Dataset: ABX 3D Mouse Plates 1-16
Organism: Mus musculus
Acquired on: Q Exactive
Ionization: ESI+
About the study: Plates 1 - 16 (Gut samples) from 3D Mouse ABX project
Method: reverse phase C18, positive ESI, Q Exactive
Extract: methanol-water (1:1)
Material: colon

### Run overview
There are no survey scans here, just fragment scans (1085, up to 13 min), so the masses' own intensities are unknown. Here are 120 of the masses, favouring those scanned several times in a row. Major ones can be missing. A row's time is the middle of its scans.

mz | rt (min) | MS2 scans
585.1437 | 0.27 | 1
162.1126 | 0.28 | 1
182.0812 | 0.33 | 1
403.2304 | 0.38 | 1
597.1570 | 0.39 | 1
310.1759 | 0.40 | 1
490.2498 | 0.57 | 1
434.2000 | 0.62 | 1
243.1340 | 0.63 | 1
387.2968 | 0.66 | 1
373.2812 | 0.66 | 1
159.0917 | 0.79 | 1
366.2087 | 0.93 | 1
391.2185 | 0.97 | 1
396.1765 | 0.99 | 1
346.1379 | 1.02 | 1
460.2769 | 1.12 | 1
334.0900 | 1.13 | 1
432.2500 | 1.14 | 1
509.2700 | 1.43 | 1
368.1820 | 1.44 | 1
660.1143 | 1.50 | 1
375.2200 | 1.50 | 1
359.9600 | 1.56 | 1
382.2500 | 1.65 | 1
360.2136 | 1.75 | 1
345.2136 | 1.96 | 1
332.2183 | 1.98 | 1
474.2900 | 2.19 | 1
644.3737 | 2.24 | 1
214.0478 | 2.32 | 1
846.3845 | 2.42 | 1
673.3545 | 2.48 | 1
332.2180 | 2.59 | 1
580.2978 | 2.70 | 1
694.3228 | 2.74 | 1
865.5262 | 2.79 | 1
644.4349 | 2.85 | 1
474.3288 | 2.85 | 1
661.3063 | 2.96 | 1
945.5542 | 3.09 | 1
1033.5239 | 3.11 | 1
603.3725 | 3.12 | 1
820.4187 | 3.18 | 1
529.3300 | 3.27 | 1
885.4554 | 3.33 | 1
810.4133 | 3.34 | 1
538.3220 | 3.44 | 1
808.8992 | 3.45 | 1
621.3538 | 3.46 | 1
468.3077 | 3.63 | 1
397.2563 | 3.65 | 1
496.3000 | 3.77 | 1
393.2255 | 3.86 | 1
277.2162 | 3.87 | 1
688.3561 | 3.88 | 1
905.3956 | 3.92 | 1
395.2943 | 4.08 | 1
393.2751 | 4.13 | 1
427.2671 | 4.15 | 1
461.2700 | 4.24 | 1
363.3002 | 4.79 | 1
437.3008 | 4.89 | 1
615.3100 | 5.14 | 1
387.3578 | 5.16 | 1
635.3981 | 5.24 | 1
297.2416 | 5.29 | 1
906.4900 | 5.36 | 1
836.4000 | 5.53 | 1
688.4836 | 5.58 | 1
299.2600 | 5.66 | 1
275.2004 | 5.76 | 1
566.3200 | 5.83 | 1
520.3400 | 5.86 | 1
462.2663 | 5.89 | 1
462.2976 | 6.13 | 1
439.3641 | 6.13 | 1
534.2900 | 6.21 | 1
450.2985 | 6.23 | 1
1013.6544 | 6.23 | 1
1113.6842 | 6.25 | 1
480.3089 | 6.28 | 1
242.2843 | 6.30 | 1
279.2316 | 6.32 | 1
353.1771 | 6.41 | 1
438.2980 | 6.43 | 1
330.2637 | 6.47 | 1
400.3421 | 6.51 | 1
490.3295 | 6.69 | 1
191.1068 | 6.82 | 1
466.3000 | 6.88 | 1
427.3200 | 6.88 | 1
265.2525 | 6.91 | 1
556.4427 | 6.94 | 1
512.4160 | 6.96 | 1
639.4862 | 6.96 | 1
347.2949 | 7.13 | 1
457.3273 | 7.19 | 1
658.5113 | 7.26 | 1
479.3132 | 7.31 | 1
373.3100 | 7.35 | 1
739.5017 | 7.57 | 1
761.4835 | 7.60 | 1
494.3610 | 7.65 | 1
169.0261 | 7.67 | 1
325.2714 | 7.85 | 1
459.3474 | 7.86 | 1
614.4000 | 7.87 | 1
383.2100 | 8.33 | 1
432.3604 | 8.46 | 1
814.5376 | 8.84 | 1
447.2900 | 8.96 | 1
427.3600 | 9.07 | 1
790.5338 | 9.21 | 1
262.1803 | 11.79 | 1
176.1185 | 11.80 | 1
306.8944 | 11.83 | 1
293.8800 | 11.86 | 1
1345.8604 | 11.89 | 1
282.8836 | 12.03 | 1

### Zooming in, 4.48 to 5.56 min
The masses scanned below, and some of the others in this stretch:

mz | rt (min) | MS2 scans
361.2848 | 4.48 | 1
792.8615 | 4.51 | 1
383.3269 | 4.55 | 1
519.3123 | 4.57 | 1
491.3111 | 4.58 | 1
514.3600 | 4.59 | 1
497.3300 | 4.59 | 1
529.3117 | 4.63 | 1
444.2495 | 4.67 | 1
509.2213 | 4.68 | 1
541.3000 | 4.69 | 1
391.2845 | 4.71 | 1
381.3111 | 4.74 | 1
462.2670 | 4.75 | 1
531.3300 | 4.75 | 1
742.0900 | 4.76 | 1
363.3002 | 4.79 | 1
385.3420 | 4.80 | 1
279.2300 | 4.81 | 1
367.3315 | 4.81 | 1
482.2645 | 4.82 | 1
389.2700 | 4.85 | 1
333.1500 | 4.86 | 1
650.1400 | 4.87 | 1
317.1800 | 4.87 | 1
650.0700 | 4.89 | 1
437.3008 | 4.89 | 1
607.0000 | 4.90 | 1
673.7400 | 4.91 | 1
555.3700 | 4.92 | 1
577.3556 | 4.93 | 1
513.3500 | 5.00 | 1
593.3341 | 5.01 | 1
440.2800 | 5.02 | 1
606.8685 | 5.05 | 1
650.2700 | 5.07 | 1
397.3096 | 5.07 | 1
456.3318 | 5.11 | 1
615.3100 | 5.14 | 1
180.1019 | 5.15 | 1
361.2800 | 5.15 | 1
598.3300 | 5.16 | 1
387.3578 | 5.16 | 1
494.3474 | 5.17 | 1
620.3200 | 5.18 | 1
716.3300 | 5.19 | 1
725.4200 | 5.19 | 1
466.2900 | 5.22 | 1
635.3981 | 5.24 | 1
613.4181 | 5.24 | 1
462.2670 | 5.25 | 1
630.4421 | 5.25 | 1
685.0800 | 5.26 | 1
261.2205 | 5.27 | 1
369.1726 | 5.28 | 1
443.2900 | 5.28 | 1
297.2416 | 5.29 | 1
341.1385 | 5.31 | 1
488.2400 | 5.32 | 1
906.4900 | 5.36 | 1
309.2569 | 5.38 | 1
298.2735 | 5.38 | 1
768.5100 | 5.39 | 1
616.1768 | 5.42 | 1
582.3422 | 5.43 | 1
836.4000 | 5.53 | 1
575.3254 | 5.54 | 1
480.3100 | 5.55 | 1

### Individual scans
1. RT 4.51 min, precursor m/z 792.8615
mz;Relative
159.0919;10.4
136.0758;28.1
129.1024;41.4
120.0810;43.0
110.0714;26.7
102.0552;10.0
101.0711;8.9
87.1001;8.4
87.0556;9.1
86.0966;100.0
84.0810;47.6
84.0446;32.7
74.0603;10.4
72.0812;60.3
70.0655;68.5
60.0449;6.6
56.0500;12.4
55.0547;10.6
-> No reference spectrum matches. Formula: undetermined. Low-mass fragments fit 159.0919 C10H11N2+, 136.0758 C8H10NO+, 129.1024 C6H13N2O+, 120.0810 C8H10N+, 110.0714 C5H8N3+, 102.0552 C4H8NO2+, 101.0711 C4H9N2O+, 87.0556 C3H7N2O+, 86.0966 C5H12N+, 84.0810 C5H10N+, 84.0446 C4H6NO+, 74.0603 C3H8NO+, 72.0812 C4H10N+, 70.0655 C4H8N+, 60.0449 C2H6NO+, 56.0500 C3H6N+, 55.0547 C4H7+. Possible markers: 136.0758 (tyrosine immonium), 120.0810 (phenylalanine immonium), 110.0714 (histidine immonium).

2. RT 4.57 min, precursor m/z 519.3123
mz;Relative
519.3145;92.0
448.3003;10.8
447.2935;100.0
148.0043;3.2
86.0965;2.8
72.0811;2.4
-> [M+Na]+ of C24H48O10; best candidate, uncertain: CCCCCCCOCCOCCOCCOCCOCCOCCOCCOCCC(=O)O. A better scan would help confirm this.
Peak formulas, by exact mass:
447.2935 = C21H44NaO8+ loss of C3H4O2
519.3145 = C24H48NaO10+ (precursor)
Ranked candidates for C24H48O10 [M+Na]+:
CCCCCCCOCCOCCOCCOCCOCCOCCOCCOCCC(=O)O (58%)
not listed (42%)

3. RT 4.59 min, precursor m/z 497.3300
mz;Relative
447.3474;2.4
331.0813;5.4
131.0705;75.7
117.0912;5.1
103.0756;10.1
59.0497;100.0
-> Comes out with scan 2, and the two masses fit one molecule, C24H48O10, as [M+Na]+ there and [M+H]+ here. So this ion is probably C24H49O10+.
Peak formulas, by exact mass:
59.0497 = C3H7O+
103.0756 = C5H11O2+
117.0912 = C6H13O2+
131.0705 = C6H11O3+
Ranked candidates for C24H48O10 [M+H]+:
CC(O)COC(C)COC(C)COC(C)COC(C)COC(C)COC(C)COC(C)C(=O)O (in silico) (18%)
CC(O)COC(C)COC(C)COC(C)C(=O)OC(C)COC(C)COC(C)COC(C)CO (5%)
CC(O)COC(C)COC(C)COC(C)COC(C)COC(C)COC(C)COCCC(=O)O (4%)
not listed (73%)

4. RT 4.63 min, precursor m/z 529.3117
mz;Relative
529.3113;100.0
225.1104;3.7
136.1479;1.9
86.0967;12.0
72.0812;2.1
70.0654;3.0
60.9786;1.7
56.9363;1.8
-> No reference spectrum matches. Formula: undetermined. Low-mass fragments fit 86.0967 C5H12N+, 72.0812 C4H10N+, 70.0654 C4H8N+. Possible markers: 86.0967 (leucine or isoleucine immonium), 70.0654 (proline immonium).

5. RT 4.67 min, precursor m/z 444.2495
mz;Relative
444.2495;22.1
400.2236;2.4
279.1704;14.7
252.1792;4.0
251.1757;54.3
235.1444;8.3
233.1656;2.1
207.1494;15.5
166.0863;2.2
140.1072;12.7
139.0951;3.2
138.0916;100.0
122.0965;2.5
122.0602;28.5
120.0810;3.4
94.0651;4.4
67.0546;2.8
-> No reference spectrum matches. Ranked ion formulas (unconfirmed): C24H34N3O5+ 0.72. If right, neutral C24H33N3O5, [M+H]+. If C24H34N3O5+: assigned ions: 279.1704 C15H23N2O3+, 251.1757 C14H23N2O2+, 235.1444 C13H19N2O2+, 207.1494 C12H19N2O+, 140.1072 C8H14NO+, 138.0916 C8H12NO+, 122.0602 C7H8NO+, 94.0651 C6H8N+.

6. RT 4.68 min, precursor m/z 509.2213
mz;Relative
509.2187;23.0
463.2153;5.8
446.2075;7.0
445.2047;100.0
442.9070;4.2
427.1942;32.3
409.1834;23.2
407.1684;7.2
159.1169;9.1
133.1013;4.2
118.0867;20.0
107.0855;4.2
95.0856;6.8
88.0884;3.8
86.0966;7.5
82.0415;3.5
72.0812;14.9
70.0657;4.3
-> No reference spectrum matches. Ranked ion formulas (unconfirmed): C27H33N4O4S+ 0.16. Mass differences fit CH2O2 + H2O to 445.2047. Low-mass fragments fit 159.1169 C12H15+, 118.0867 C5H12NO2+, 95.0856 C7H11+, 86.0966 C5H12N+, 72.0812 C4H10N+.

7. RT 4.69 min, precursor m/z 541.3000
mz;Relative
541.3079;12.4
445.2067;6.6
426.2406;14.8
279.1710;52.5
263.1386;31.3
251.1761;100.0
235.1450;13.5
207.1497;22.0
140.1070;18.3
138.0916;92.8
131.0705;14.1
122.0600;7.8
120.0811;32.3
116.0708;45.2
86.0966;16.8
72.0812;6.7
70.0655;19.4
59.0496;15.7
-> Likely formula C29H40N4O6 ([M+H]+, ion C29H41N4O6+).
Peak formulas, by exact mass:
59.0496 = C3H7O+
70.0655 = C4H8N+
72.0812 = C4H10N+
86.0966 = C5H12N+
116.0708 = C5H10NO2+
120.0811 = C8H10N+
122.0600 = C7H8NO+
131.0705 = C6H11O3+
138.0916 = C8H12NO+
140.1070 = C8H14NO+
207.1497 = C12H19N2O+
235.1450 = C13H19N2O2+
251.1761 = C14H23N2O2+
263.1386 = C14H19N2O3+
279.1710 = C15H23N2O3+
541.3079 = C29H41N4O6+ (precursor)

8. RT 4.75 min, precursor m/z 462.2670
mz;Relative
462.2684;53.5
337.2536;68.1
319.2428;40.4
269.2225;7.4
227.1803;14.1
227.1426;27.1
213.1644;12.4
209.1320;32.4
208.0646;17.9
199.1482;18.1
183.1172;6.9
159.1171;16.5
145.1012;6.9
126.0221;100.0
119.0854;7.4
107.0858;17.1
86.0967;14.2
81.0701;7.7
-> Best ion formula, uncertain: C26H40NO4S+.
Peak formulas, by exact mass:
81.0701 = C6H9+
86.0967 = C5H12N+
107.0858 = C8H11+
119.0854 = C9H11+
126.0221 = C2H8NO3S+
145.1012 = C11H13+
159.1171 = C12H15+
183.1172 = C14H15+
199.1482 = C15H19+
208.0646 = C7H14NO4S+
209.1320 = C16H17+
213.1644 = C16H21+
227.1426 = C16H19O+
227.1803 = C17H23+
319.2428 = C24H31+
337.2536 = C24H33O+
462.2684 = C26H40NO4S+ (precursor)

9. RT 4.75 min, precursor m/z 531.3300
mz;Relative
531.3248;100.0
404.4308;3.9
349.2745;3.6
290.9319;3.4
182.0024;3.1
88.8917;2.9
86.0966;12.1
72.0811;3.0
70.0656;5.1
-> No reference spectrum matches. Formula: undetermined. Low-mass fragments fit 86.0966 C5H12N+, 72.0811 C4H10N+, 70.0656 C4H8N+. Possible markers: 86.0966 (leucine or isoleucine immonium), 70.0656 (proline immonium).

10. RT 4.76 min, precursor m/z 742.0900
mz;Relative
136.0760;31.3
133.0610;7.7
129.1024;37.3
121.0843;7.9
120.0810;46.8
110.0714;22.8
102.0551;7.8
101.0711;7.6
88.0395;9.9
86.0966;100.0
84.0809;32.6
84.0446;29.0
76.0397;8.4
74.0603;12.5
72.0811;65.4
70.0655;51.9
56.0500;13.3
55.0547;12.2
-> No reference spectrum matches. Formula: undetermined. Low-mass fragments fit 136.0760 C8H10NO+, 129.1024 C6H13N2O+, 120.0810 C8H10N+, 110.0714 C5H8N3+, 102.0551 C4H8NO2+, 101.0711 C4H9N2O+, 88.0395 C3H6NO2+, 86.0966 C5H12N+, 84.0809 C5H10N+, 84.0446 C4H6NO+, 76.0397 C2H6NO2+, 74.0603 C3H8NO+, 72.0811 C4H10N+, 70.0655 C4H8N+, 56.0500 C3H6N+, 55.0547 C4H7+. Possible markers: 136.0760 (tyrosine immonium), 120.0810 (phenylalanine immonium), 110.0714 (histidine immonium).

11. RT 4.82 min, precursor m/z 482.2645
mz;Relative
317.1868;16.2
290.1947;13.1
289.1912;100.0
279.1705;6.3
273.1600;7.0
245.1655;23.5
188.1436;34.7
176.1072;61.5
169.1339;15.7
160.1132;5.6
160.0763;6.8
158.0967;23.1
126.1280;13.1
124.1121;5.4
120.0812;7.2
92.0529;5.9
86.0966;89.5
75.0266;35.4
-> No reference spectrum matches. Formula: undetermined. Low-mass fragments fit 169.1339 C9H17N2O+, 158.0967 C11H12N+, 126.1280 C8H16N+, 124.1121 C8H14N+, 120.0812 C8H10N+, 86.0966 C5H12N+. Possible markers: 86.0966 (leucine or isoleucine immonium).

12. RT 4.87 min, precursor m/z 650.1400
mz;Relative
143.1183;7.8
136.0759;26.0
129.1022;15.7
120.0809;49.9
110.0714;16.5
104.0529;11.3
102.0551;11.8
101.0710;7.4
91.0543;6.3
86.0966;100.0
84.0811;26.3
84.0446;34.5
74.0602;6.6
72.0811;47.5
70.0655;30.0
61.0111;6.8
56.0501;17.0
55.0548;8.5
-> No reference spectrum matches. Formula: undetermined. Low-mass fragments fit 143.1183 C7H15N2O+, 136.0759 C8H10NO+, 129.1022 C6H13N2O+, 120.0809 C8H10N+, 110.0714 C5H8N3+, 102.0551 C4H8NO2+, 101.0710 C4H9N2O+, 91.0543 C7H7+, 86.0966 C5H12N+, 84.0811 C5H10N+, 84.0446 C4H6NO+, 74.0602 C3H8NO+, 72.0811 C4H10N+, 70.0655 C4H8N+, 56.0501 C3H6N+, 55.0548 C4H7+. Possible markers: 136.0759 (tyrosine immonium), 120.0809 (phenylalanine immonium), 110.0714 (histidine immonium).

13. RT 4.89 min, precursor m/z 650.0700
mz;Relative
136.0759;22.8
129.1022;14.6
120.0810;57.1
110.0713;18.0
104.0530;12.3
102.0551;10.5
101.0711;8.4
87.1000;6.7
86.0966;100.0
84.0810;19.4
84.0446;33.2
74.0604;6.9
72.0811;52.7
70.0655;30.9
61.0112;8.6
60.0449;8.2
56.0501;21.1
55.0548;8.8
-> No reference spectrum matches. Formula: undetermined. Low-mass fragments fit 136.0759 C8H10NO+, 129.1022 C6H13N2O+, 120.0810 C8H10N+, 110.0713 C5H8N3+, 102.0551 C4H8NO2+, 101.0711 C4H9N2O+, 86.0966 C5H12N+, 84.0810 C5H10N+, 84.0446 C4H6NO+, 74.0604 C3H8NO+, 72.0811 C4H10N+, 70.0655 C4H8N+, 60.0449 C2H6NO+, 56.0501 C3H6N+, 55.0548 C4H7+. Possible markers: 136.0759 (tyrosine immonium), 120.0810 (phenylalanine immonium), 110.0713 (histidine immonium).

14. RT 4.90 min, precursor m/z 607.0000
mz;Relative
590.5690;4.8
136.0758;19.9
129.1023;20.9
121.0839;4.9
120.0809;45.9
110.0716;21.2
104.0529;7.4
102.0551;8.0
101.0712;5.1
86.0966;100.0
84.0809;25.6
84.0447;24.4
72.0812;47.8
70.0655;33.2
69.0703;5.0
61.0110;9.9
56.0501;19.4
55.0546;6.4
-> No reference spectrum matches. Formula: undetermined. Low-mass fragments fit 136.0758 C8H10NO+, 129.1023 C6H13N2O+, 120.0809 C8H10N+, 110.0716 C5H8N3+, 102.0551 C4H8NO2+, 101.0712 C4H9N2O+, 86.0966 C5H12N+, 84.0809 C5H10N+, 84.0447 C4H6NO+, 72.0812 C4H10N+, 70.0655 C4H8N+, 69.0703 C5H9+, 56.0501 C3H6N+, 55.0546 C4H7+. Possible markers: 136.0758 (tyrosine immonium), 120.0809 (phenylalanine immonium), 110.0716 (histidine immonium).

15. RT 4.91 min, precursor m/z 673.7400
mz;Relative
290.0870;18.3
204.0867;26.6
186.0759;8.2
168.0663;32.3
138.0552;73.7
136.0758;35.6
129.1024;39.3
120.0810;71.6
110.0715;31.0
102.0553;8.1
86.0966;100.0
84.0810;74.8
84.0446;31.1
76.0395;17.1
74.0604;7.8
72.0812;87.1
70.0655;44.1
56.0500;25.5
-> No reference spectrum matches. Formula: undetermined. Low-mass fragments fit 168.0663 C8H10NO3+, 138.0552 C7H8NO2+, 136.0758 C8H10NO+, 129.1024 C6H13N2O+, 120.0810 C8H10N+, 110.0715 C5H8N3+, 102.0553 C4H8NO2+, 86.0966 C5H12N+, 84.0810 C5H10N+, 84.0446 C4H6NO+, 76.0395 C2H6NO2+, 74.0604 C3H8NO+, 72.0812 C4H10N+, 70.0655 C4H8N+, 56.0500 C3H6N+. Possible markers: 136.0758 (tyrosine immonium), 120.0810 (phenylalanine immonium), 110.0715 (histidine immonium).

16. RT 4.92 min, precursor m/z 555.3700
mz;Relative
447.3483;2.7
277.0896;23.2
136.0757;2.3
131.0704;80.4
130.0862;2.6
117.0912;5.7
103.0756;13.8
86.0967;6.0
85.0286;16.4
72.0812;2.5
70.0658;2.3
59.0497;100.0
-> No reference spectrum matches. Formula: undetermined. Low-mass fragments fit 131.0704 C6H11O3+, 117.0912 C6H13O2+, 103.0756 C5H11O2+, 86.0967 C5H12N+, 85.0286 C4H5O2+, 59.0497 C3H7O+.

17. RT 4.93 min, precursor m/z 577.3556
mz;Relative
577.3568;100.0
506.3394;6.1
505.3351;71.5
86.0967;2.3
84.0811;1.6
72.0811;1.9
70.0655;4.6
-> [M+Na]+ of C27H54O11; best candidate, uncertain: CCCCCCCCOCCOCCOCCOCCOCCOCCOCCOCCOCCC(=O)O.
Peak formulas, by exact mass:
505.3351 = C24H50NaO9+ loss of C3H4O2
577.3568 = C27H54NaO11+ (precursor)
Ranked candidates for C27H54O11 [M+Na]+:
CCCCCCCCOCCOCCOCCOCCOCCOCCOCCOCCOCCC(=O)O (51%)
not listed (49%)

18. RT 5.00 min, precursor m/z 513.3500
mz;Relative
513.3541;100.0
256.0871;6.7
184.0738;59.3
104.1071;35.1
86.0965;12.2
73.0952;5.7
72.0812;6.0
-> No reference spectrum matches. Formula: undetermined. Low-mass fragments fit 104.1071 C5H14NO+, 86.0965 C5H12N+, 72.0812 C4H10N+. Possible markers: 104.1071 (choline).

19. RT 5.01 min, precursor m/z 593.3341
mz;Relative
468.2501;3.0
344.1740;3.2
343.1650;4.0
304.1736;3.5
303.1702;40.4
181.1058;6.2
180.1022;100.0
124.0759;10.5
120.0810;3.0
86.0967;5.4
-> [M+H]+ of C33H44N4O6; best candidate, uncertain: Urobilinogen, CCC1=C(C)C(Cc2[nH]c(Cc3[nH]c(CC4NC(=O)C(C)=C4CC)c(C)c3CCC(=O)O)c(CCC(=O)O)c2C)NC1=O. Likely class: Tetrapyrroles and derivatives.
Peak formulas, by exact mass:
86.0967 = C5H12N+
124.0759 = C7H10NO+
180.1022 = C10H14NO2+
303.1702 = C17H23N2O3+
343.1650 = C19H23N2O4+
Ranked candidates for C33H44N4O6 [M+H]+:
Urobilinogen, CCC1=C(C)C(Cc2[nH]c(Cc3[nH]c(CC4NC(=O)C(C)=C4CC)c(C)c3CCC(=O)O)c(CCC(=O)O)c2C)NC1=O (70%)
CCC1=C(C)C(Cc2[nH]c(Cc3[nH]c(CC4NC(=O)C(CC)=C4C)c(C)c3CCC(=O)O)c(CCC(=O)O)c2C)NC1=O (6%)
not listed (24%)

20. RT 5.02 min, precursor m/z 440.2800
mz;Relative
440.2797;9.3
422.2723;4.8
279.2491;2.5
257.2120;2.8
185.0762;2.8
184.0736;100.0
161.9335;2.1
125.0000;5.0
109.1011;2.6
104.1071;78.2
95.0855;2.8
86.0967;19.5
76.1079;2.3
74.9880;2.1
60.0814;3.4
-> Composition C20H43NO7P+; not identified further. Likely class: Glycerophospholipids.
Peak formulas, by exact mass:
86.0967 = C5H12N+
104.1071 = C5H14NO+
125.0000 = C2H6O4P+
184.0736 = C5H15NO4P+
440.2797 = C20H43NO7P+ (precursor)

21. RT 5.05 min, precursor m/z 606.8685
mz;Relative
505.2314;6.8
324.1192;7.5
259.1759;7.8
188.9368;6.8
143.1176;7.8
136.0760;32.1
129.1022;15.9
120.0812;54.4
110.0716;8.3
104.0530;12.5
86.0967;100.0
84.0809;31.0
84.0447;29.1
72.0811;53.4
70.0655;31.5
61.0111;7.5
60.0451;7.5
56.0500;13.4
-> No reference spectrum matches. Formula: undetermined. Low-mass fragments fit 136.0760 C8H10NO+, 120.0812 C8H10N+, 110.0716 C5H8N3+, 86.0967 C5H12N+, 84.0809 C5H10N+, 84.0447 C4H6NO+, 72.0811 C4H10N+, 70.0655 C4H8N+, 60.0451 C2H6NO+, 56.0500 C3H6N+. Possible markers: 136.0760 (tyrosine immonium), 120.0812 (phenylalanine immonium), 86.0967 (leucine or isoleucine immonium).

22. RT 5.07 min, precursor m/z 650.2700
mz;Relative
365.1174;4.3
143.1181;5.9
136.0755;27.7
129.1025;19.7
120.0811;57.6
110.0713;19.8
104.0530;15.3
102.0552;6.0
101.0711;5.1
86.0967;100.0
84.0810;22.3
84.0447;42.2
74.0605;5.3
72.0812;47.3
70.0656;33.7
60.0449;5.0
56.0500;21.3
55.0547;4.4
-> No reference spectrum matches. Formula: undetermined. Low-mass fragments fit 143.1181 C7H15N2O+, 129.1025 C6H13N2O+, 120.0811 C8H10N+, 110.0713 C5H8N3+, 102.0552 C4H8NO2+, 101.0711 C4H9N2O+, 86.0967 C5H12N+, 84.0810 C5H10N+, 84.0447 C4H6NO+, 74.0605 C3H8NO+, 72.0812 C4H10N+, 70.0656 C4H8N+, 60.0449 C2H6NO+, 56.0500 C3H6N+. Possible markers: 120.0811 (phenylalanine immonium), 110.0713 (histidine immonium), 86.0967 (leucine or isoleucine immonium).

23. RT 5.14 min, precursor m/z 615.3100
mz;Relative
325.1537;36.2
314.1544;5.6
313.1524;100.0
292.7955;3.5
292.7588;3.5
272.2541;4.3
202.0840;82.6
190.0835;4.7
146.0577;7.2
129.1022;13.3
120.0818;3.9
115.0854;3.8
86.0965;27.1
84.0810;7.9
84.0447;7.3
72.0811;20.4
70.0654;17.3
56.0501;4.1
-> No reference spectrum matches. Formula: undetermined. Low-mass fragments fit 86.0965 C5H12N+, 84.0810 C5H10N+, 84.0447 C4H6NO+, 72.0811 C4H10N+, 70.0654 C4H8N+. Possible markers: 86.0965 (leucine or isoleucine immonium), 70.0654 (proline immonium).

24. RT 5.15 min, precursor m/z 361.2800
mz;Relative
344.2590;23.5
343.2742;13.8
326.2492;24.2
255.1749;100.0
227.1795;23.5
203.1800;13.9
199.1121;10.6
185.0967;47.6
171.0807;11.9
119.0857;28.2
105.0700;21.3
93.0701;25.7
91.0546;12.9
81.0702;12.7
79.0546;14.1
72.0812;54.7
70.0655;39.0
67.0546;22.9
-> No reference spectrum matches. Formula: undetermined. Low-mass fragments fit 119.0857 C9H11+, 105.0700 C8H9+, 93.0701 C7H9+, 91.0546 C7H7+, 81.0702 C6H9+, 79.0546 C6H7+, 72.0812 C4H10N+, 70.0655 C4H8N+, 67.0546 C5H7+. Possible markers: 70.0655 (proline immonium).

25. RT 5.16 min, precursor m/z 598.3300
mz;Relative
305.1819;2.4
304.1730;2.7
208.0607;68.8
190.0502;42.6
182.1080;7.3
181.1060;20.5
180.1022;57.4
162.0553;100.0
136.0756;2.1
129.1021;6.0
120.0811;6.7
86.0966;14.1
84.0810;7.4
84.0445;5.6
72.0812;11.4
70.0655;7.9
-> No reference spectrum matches. Formula: undetermined. Low-mass fragments fit 120.0811 C8H10N+, 86.0966 C5H12N+, 84.0810 C5H10N+, 84.0445 C4H6NO+, 72.0812 C4H10N+, 70.0655 C4H8N+.

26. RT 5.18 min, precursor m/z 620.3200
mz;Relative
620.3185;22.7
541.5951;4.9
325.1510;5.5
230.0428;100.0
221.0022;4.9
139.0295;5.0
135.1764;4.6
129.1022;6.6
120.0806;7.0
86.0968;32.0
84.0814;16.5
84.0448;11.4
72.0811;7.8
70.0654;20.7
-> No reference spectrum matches. Formula: undetermined. Low-mass fragments fit 120.0806 C8H10N+, 86.0968 C5H12N+, 84.0814 C5H10N+, 84.0448 C4H6NO+, 72.0811 C4H10N+, 70.0654 C4H8N+. Possible markers: 86.0968 (leucine or isoleucine immonium), 84.0814 (lysine or pipecolate immonium), 70.0654 (proline immonium).

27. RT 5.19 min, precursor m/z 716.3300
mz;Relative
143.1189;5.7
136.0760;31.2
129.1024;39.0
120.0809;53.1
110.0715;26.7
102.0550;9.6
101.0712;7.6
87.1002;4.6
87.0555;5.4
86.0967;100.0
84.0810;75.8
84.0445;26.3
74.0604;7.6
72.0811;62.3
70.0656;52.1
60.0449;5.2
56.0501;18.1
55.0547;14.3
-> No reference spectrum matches. Formula: undetermined. Low-mass fragments fit 136.0760 C8H10NO+, 129.1024 C6H13N2O+, 120.0809 C8H10N+, 110.0715 C5H8N3+, 102.0550 C4H8NO2+, 101.0712 C4H9N2O+, 87.0555 C3H7N2O+, 86.0967 C5H12N+, 84.0810 C5H10N+, 84.0445 C4H6NO+, 74.0604 C3H8NO+, 72.0811 C4H10N+, 70.0656 C4H8N+, 60.0449 C2H6NO+, 56.0501 C3H6N+, 55.0547 C4H7+. Possible markers: 136.0760 (tyrosine immonium), 120.0809 (phenylalanine immonium), 110.0715 (histidine immonium).

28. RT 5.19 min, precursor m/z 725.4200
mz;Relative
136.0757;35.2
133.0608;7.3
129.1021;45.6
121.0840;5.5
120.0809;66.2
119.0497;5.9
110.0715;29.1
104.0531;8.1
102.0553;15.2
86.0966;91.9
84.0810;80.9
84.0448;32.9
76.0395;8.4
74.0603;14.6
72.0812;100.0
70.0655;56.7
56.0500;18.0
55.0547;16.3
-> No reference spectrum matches. Formula: undetermined. Low-mass fragments fit 136.0757 C8H10NO+, 120.0809 C8H10N+, 110.0715 C5H8N3+, 102.0553 C4H8NO2+, 86.0966 C5H12N+, 84.0810 C5H10N+, 84.0448 C4H6NO+, 76.0395 C2H6NO2+, 74.0603 C3H8NO+, 72.0812 C4H10N+, 70.0655 C4H8N+, 56.0500 C3H6N+, 55.0547 C4H7+. Possible markers: 136.0757 (tyrosine immonium), 120.0809 (phenylalanine immonium), 110.0715 (histidine immonium).

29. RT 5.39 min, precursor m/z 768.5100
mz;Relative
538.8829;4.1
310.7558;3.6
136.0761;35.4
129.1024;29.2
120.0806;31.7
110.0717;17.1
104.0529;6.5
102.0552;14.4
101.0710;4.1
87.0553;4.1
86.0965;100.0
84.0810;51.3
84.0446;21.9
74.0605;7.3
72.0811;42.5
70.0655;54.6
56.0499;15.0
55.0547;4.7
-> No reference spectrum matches. Formula: undetermined. Low-mass fragments fit 136.0761 C8H10NO+, 129.1024 C6H13N2O+, 120.0806 C8H10N+, 102.0552 C4H8NO2+, 86.0965 C5H12N+, 84.0810 C5H10N+, 84.0446 C4H6NO+, 74.0605 C3H8NO+, 72.0811 C4H10N+, 70.0655 C4H8N+, 56.0499 C3H6N+. Possible markers: 136.0761 (tyrosine immonium), 120.0806 (phenylalanine immonium), 86.0965 (leucine or isoleucine immonium).

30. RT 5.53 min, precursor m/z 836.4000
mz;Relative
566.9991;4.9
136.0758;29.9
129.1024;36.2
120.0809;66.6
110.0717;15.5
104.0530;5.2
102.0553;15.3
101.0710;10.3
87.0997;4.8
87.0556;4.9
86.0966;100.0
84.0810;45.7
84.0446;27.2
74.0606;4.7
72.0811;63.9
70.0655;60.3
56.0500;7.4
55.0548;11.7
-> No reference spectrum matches. Formula: undetermined. Low-mass fragments fit 136.0758 C8H10NO+, 129.1024 C6H13N2O+, 120.0809 C8H10N+, 102.0553 C4H8NO2+, 101.0710 C4H9N2O+, 86.0966 C5H12N+, 84.0810 C5H10N+, 84.0446 C4H6NO+, 72.0811 C4H10N+, 70.0655 C4H8N+, 56.0500 C3H6N+, 55.0548 C4H7+. Possible markers: 136.0758 (tyrosine immonium), 120.0809 (phenylalanine immonium), 86.0966 (leucine or isoleucine immonium).

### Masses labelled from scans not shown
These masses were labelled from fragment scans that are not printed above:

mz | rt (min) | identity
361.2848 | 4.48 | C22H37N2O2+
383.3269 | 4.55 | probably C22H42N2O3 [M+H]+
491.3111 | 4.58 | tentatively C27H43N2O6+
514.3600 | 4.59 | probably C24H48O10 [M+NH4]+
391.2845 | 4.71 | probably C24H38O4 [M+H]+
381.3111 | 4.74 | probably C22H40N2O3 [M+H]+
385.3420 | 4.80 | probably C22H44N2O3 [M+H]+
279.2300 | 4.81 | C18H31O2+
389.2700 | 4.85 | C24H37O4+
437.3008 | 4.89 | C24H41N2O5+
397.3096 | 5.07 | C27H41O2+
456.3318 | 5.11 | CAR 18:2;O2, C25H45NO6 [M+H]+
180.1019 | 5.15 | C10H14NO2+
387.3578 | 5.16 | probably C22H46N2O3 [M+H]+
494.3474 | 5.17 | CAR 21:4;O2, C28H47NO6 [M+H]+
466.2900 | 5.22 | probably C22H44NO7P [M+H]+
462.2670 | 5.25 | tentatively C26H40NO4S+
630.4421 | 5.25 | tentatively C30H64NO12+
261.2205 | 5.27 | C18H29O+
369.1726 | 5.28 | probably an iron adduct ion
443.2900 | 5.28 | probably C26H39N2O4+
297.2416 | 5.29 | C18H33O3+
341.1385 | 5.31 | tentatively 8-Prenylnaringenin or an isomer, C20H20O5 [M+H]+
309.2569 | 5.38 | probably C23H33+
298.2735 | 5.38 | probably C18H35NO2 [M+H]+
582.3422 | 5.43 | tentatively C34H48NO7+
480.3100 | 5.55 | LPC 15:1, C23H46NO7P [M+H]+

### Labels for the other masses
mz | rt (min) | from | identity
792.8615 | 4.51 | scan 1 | unassigned
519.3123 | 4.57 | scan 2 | tentatively CCCCCCCOCCOCCOCCOCCOCCOCCOCCOCCC(=O)O, C24H48O10 [M+Na]+, usually a lab contaminant
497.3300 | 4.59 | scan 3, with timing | probably [M+H]+ of the molecule that gives 519.3123 (tentatively CCCCCCCOCCOCCOCCOCCOCCOCCOCCOCCC(=O)O), usually a lab contaminant
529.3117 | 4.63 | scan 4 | unassigned
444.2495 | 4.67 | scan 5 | unassigned
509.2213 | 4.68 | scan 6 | unassigned
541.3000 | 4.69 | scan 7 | probably C29H40N4O6 [M+H]+
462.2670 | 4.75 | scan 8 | tentatively C26H40NO4S+
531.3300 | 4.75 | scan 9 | unassigned
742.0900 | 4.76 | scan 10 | unassigned
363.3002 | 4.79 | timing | probably [M+H-H2O]+ of the molecule that gives 381.3111 (C22H40N2O3)
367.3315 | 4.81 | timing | probably [M+H-H2O]+ of the molecule that gives 385.3420 (C22H44N2O3)
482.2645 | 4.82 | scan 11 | unassigned
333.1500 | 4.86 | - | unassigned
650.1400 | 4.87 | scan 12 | unassigned
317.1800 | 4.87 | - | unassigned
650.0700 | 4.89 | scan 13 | unassigned
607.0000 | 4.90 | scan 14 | unassigned
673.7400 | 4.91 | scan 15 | unassigned
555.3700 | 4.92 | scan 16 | unassigned
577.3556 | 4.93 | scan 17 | tentatively CCCCCCCCOCCOCCOCCOCCOCCOCCOCCOCCOCCC(=O)O, C27H54O11 [M+Na]+, usually a lab contaminant
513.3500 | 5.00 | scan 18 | unassigned
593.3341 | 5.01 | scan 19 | tentatively Urobilinogen, C33H44N4O6 [M+H]+
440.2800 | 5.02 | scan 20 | C20H43NO7P+
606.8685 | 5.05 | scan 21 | unassigned
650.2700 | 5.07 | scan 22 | unassigned
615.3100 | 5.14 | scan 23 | unassigned
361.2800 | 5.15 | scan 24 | unassigned
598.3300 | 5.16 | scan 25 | unassigned
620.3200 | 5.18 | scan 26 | unassigned
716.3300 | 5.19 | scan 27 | unassigned
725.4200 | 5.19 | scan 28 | unassigned
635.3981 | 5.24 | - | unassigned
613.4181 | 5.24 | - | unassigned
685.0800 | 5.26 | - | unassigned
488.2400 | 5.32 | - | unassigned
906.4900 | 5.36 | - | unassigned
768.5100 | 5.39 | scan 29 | unassigned
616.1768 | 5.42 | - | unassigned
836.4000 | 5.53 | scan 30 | unassigned
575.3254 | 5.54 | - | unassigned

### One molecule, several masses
- At 4.57 min, 2 masses probably come from one molecule, tentatively CCCCCCCOCCOCCOCCOCCOCCOCCOCCOCCC(=O)O (C24H48O10), usually a lab contaminant: 519.3123 [M+Na]+ and 497.3300 [M+H]+.
- At 4.74 min, 2 masses probably come from one molecule, C22H40N2O3: 381.3111 [M+H]+ and 363.3002 [M+H-H2O]+.
- At 4.80 min, 2 masses probably come from one molecule, C22H44N2O3: 385.3420 [M+H]+ and 367.3315 [M+H-H2O]+.